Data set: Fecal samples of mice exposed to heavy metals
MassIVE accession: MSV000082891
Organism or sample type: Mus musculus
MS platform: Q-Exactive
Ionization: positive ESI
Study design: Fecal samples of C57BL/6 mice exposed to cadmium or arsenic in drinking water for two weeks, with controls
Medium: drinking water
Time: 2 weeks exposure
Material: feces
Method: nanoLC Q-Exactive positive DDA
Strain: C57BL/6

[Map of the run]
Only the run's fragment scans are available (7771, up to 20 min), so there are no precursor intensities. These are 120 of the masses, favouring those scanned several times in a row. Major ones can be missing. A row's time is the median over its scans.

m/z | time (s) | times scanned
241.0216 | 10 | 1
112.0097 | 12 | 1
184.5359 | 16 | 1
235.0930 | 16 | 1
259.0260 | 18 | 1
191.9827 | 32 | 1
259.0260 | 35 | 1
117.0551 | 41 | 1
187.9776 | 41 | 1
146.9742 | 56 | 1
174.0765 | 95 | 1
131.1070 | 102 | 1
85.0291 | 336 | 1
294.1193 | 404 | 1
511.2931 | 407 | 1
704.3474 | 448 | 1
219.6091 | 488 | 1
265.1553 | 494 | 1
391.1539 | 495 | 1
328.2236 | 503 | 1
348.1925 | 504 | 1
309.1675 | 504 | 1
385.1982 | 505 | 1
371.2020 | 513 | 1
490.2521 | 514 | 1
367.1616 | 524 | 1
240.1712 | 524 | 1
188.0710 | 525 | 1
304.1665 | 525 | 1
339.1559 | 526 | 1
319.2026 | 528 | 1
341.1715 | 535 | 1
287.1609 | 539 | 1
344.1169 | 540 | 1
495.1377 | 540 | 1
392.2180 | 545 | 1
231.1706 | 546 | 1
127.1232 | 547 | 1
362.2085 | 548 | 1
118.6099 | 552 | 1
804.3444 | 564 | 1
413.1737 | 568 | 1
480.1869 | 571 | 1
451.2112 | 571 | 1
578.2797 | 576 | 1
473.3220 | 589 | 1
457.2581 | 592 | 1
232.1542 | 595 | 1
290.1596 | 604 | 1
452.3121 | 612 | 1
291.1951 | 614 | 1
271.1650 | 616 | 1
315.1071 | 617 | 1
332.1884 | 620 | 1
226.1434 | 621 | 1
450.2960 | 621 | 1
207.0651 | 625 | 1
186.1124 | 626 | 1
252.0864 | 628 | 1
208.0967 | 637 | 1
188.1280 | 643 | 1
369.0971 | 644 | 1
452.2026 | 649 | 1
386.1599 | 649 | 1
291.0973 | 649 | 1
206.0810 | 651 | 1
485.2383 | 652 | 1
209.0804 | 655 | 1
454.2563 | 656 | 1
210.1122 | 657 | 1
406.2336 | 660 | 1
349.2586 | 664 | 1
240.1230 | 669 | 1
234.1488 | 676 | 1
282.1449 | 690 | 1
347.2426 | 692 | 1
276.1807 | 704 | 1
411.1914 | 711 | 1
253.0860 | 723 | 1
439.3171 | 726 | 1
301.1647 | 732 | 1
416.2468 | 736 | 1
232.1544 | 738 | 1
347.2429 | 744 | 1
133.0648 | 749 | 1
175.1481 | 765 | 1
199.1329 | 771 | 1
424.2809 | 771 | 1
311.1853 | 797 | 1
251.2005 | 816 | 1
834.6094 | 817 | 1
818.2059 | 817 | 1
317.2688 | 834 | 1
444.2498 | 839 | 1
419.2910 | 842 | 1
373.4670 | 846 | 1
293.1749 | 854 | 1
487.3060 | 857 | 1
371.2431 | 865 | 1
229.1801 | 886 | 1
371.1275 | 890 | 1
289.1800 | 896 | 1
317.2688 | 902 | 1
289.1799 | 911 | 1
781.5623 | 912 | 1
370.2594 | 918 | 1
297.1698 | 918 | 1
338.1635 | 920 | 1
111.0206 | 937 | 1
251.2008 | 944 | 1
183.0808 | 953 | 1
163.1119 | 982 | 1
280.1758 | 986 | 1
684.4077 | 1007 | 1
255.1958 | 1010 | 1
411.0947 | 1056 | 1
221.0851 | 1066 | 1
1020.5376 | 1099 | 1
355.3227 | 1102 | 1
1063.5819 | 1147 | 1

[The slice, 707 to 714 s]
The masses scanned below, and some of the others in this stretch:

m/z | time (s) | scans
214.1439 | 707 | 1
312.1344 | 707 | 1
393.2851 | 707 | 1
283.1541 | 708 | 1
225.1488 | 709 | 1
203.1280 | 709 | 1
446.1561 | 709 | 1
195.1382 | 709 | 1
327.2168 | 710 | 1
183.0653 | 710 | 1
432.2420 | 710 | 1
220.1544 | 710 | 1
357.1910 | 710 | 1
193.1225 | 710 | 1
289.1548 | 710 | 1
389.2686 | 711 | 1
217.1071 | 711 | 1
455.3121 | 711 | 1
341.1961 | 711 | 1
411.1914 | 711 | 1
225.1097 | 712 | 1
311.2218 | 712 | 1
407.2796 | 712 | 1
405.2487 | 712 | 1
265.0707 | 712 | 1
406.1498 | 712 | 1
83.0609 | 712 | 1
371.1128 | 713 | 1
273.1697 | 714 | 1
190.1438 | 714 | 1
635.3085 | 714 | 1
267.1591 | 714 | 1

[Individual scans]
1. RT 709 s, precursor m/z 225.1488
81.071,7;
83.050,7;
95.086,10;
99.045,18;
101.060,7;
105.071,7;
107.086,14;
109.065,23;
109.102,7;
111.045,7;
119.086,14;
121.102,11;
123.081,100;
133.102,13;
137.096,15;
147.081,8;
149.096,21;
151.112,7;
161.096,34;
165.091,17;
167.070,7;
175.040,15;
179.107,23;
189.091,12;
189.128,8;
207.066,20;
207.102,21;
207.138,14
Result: Precursor loses H2O to 207.138, C2H6O to 179.107. C13H21O3+; most likely C13H20O3 as [M+H]+. No structure assigned. Estimated probability 0.85.

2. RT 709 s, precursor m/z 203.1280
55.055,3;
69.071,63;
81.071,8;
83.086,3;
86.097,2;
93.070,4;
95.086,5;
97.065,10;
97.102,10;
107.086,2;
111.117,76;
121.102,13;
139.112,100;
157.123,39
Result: Composition C10H19O4+; not identified further. Estimated probability 1.00.

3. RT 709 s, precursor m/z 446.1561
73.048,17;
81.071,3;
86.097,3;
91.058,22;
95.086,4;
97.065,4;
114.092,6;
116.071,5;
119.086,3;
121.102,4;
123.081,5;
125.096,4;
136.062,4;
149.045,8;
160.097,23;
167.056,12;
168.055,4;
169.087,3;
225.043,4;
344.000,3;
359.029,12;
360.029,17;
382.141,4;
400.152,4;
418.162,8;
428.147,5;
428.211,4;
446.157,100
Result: Precursor loses H2O to 428.147, CO to 418.162, CH2O2 to 400.152, CH2O2 + H2O to 382.141. Fragments with one fitting formula: 121.102 C9H13+, 116.071 C5H10NO2+, 97.065 C6H9O+, 95.086 C7H11+, 86.097 C5H12N+. Possible markers: 86.097 (leucine or isoleucine immonium). No confident formula. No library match.

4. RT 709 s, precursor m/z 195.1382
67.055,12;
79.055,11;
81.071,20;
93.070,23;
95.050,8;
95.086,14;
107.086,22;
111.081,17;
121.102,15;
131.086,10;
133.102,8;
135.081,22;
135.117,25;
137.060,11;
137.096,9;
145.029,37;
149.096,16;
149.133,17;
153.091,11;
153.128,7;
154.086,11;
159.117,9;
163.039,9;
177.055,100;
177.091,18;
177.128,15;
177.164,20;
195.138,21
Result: Precursor loses H2O to 177.128, CH2O2 to 149.133, C2H6O to 149.096, C2H4O2 to 135.117. Composition C12H19O2+; not identified further. Estimated probability 1.00.

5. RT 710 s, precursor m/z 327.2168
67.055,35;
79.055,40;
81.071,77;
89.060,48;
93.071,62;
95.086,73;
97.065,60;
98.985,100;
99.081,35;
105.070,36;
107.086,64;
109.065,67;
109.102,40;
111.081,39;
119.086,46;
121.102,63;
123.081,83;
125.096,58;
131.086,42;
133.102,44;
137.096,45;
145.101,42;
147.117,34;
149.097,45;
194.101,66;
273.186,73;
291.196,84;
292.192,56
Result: Precursor loses 2 H2O to 291.196, 3 H2O to 273.186. Assigned ions: 291.196 C18H27O3+, 273.186 C18H25O2+, 123.081 C8H11O+, 81.071 C6H9+. C18H31O5+; most likely C18H30O5 as [M+H]+. No structure assigned. Estimated probability 0.86.

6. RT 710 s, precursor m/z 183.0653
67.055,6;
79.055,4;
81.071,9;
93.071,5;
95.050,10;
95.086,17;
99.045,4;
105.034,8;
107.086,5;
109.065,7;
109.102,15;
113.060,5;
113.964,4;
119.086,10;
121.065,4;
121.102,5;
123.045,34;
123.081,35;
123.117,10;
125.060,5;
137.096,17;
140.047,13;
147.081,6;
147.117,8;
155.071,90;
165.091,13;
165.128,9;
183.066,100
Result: C9H11O4+; most likely C9H10O4 as [M+H]+. No structure assigned. Estimated probability 0.76.
Structure candidates for C9H10O4 [M+H]+, most likely first:
7% Syringaldehyde, COc1cc(C=O)cc(OC)c1O
4% 2-hydroxy-4,6-dimethoxybenzaldehyde, COc1cc(O)c(C=O)c(OC)c1
3% 6-oxaspiro[4.5]decane-4,7,10-trione, O=C1CCC(=O)C2(CCCC2=O)O1
86% other

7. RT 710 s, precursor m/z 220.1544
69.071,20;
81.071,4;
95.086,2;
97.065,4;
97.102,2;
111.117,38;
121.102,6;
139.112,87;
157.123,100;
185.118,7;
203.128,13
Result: Assigned product ions: 203.128 C10H19O4+, 185.118 C10H17O3+, 157.123 C9H17O2+, 139.112 C9H15O+, 111.117 C8H15+, 69.071 C5H9+. C10H22NO4+; most likely C10H18O4 as [M+NH4]+. No structure assigned. Estimated probability 0.99.

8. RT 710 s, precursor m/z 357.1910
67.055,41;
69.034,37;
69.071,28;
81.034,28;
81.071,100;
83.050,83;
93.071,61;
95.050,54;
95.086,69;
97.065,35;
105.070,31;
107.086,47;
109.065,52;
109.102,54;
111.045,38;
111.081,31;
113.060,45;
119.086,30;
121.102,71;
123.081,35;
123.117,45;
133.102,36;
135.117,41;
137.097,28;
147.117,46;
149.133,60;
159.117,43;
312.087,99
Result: Fragments with one fitting formula: 121.102 C9H13+, 95.086 C7H11+, 93.071 C7H9+, 83.050 C5H7O+, 81.071 C6H9+. No confident formula. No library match.

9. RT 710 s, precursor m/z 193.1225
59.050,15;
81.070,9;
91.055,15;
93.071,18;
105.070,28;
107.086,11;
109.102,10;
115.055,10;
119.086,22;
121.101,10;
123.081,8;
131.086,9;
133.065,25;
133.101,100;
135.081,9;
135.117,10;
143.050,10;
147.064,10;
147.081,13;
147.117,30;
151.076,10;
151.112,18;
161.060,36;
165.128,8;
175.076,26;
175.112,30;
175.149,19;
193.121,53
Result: Precursor loses H2O to 175.112, C2H2O to 151.112, CH2O2 to 147.117, C2H4O2 to 133.101. Fragments with one fitting formula: 147.117 C11H15+, 133.101 C10H13+, 119.086 C9H11+, 105.070 C8H9+, 93.071 C7H9+. No confident formula. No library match.

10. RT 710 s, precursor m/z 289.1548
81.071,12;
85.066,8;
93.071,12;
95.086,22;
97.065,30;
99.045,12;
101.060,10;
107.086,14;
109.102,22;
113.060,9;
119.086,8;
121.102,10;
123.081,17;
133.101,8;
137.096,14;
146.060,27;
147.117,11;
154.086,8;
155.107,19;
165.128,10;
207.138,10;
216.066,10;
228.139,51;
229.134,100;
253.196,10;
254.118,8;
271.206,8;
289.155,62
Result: Precursor loses C2H4O2 to 229.134. Assigned ions: 229.134 C14H17N2O+, 228.139 C15H18NO+. C16H21N2O3+; most likely C16H20N2O3 as [M+H]+. No structure assigned. Estimated probability 0.77.

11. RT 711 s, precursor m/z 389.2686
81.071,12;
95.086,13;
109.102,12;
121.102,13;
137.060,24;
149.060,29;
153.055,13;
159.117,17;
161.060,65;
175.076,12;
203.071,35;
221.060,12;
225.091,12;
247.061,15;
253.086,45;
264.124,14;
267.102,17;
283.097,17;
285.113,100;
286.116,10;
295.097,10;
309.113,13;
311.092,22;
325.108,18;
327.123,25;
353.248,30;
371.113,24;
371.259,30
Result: Precursor loses H2O to 371.259, 2 H2O to 353.248. Ion formula probably C24H37O4+. Some main peaks are unassigned, so the spectrum may be mixed.

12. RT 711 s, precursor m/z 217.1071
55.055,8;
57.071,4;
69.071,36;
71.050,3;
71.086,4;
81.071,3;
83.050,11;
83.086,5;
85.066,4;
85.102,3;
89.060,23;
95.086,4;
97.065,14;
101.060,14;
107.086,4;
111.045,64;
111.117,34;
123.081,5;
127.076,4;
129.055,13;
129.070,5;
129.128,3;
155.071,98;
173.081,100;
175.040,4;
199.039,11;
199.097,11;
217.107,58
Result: Precursor loses H2O to 199.097. Assigned ions: 173.081 C8H13O4+, 155.071 C8H11O3+, 111.045 C6H7O2+. C10H17O5+; most likely C10H16O5 as [M+H]+. No structure assigned. Estimated probability 0.85.

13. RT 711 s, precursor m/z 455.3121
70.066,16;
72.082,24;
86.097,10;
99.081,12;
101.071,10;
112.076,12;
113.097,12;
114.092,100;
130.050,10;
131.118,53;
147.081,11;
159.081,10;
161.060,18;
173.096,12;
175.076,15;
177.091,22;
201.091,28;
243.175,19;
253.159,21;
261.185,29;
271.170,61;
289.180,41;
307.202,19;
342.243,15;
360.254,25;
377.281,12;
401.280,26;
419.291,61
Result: C24H43N2O6+; most likely C24H42N2O6 as [M+H]+. No structure assigned. Estimated probability 0.94.

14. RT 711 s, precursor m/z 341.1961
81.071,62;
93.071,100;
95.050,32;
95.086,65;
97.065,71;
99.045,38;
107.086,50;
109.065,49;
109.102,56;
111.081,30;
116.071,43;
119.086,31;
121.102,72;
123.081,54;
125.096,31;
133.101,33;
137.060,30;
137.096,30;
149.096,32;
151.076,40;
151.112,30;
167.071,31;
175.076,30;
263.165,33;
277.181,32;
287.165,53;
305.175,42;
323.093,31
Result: Composition C18H29O6+; not identified further. Estimated probability 0.99.

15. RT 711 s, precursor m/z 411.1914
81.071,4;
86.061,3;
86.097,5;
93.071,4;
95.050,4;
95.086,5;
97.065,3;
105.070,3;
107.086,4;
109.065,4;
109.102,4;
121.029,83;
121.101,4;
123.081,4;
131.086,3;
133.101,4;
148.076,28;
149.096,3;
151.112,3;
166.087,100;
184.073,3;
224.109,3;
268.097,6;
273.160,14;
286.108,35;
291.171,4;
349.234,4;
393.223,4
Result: C23H27N2O5+; most likely C23H26N2O5 as [M+H]+. No structure assigned. Estimated probability 0.79.

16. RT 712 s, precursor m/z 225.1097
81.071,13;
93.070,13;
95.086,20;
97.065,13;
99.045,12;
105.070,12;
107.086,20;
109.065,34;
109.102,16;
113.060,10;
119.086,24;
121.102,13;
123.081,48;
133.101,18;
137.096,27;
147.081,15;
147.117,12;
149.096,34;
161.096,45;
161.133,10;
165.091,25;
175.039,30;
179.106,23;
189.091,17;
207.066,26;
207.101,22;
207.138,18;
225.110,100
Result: Ion formula probably C10H18NaO4+. This scan alone may not settle the call. Estimated probability 0.75.

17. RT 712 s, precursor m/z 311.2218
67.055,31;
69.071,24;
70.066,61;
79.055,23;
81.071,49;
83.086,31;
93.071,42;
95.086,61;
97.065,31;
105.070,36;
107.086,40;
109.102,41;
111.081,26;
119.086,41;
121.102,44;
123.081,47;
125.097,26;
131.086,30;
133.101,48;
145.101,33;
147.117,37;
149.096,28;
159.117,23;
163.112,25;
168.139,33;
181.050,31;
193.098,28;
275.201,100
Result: Precursor loses 2 H2O to 275.201. Fragments with one fitting formula: 133.101 C10H13+, 121.102 C9H13+, 95.086 C7H11+, 81.071 C6H9+, 70.066 C4H8N+. Possible markers: 70.066 (proline immonium). No confident formula. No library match.

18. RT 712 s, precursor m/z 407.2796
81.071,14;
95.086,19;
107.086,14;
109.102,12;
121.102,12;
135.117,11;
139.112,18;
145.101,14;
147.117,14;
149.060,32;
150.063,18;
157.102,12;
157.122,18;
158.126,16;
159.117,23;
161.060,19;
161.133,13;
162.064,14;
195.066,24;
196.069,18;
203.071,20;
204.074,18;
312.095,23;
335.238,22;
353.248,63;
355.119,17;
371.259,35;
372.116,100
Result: Precursor loses 2 H2O to 371.259, 3 H2O to 353.248. Composition C24H39O5+; not identified further. Estimated probability 0.96. Likely class: Steroids and steroid derivatives.

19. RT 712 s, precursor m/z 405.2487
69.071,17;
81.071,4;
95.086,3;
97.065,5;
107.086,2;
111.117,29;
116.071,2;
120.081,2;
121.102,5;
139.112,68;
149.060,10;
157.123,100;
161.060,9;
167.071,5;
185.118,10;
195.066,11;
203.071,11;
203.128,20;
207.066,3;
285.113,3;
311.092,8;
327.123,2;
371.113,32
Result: Elutes with scan 7, and together they fit one molecule, C10H18O4, as [M+NH4]+ there and [2M+H]+ here. So this ion is probably C20H37O8+.

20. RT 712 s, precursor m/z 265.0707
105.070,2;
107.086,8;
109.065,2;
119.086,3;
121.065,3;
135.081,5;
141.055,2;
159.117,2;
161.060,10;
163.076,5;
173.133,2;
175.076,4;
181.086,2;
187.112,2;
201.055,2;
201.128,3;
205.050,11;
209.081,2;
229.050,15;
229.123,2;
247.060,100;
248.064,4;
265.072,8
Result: C13H13O6+; most likely C13H12O6 as [M+H]+. No structure assigned. Estimated probability 0.97.

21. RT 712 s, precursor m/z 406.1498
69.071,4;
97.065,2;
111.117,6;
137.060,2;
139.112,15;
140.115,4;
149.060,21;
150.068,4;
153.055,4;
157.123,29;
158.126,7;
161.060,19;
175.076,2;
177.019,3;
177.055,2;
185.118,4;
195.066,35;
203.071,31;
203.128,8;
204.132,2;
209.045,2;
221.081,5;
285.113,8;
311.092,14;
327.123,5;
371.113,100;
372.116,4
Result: C20H24NO8+; most likely C20H20O8 as [M+NH4]+. No structure assigned. Estimated probability 0.95.

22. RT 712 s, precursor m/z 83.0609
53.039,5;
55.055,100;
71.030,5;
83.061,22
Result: C4H7N2+; most likely C4H6N2 as [M+H]+. No structure assigned.

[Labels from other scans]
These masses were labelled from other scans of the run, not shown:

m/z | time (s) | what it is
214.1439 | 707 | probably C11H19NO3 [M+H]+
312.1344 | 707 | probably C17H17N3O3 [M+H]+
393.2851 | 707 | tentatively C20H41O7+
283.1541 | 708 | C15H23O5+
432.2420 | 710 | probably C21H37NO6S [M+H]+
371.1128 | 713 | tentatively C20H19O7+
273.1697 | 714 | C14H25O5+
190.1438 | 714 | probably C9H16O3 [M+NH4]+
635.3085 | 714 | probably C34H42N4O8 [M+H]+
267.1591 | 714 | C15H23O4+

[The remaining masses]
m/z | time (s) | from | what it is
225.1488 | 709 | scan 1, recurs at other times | probably C13H20O3 [M+H]+ (perhaps background, or a peak's tail)
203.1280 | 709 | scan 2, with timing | probably [M+H]+ of the molecule that gives 220.1544 (C10H18O4)
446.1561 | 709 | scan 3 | unknown
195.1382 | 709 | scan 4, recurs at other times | C12H19O2+ (perhaps background, or a peak's tail)
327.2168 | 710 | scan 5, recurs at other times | probably C18H30O5 [M+H]+ (perhaps background, or a peak's tail)
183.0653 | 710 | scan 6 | probably C9H10O4 [M+H]+
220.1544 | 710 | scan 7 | probably C10H18O4 [M+NH4]+
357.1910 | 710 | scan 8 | unknown
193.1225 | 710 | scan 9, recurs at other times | unknown (perhaps background, or a peak's tail)
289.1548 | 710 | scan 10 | probably C16H20N2O3 [M+H]+
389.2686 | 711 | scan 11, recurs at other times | tentatively C24H37O4+ (the spectrum may be mixed) (perhaps background, or a peak's tail)
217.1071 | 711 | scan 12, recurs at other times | probably C10H16O5 [M+H]+ (perhaps background, or a peak's tail)
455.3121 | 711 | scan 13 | probably C24H42N2O6 [M+H]+
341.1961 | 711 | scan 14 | C18H29O6+
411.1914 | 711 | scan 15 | probably C23H26N2O5 [M+H]+
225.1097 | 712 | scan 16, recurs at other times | tentatively C10H18NaO4+ (perhaps background, or a peak's tail)
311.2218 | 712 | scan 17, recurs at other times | unknown (perhaps background, or a peak's tail)
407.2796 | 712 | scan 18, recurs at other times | C24H39O5+ (perhaps background, or a peak's tail)
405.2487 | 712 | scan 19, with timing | probably [2M+H]+ of the molecule that gives 220.1544 (C10H18O4)
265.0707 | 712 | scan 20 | probably C13H12O6 [M+H]+
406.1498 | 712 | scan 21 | probably C20H20O8 [M+NH4]+
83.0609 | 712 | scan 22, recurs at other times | probably C4H6N2 [M+H]+ (perhaps background, or a peak's tail)

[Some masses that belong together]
- At 710 s, 3 masses probably come from one molecule, C10H18O4: 220.1544 [M+NH4]+, 203.1280 [M+H]+ and 405.2487 [2M+H]+.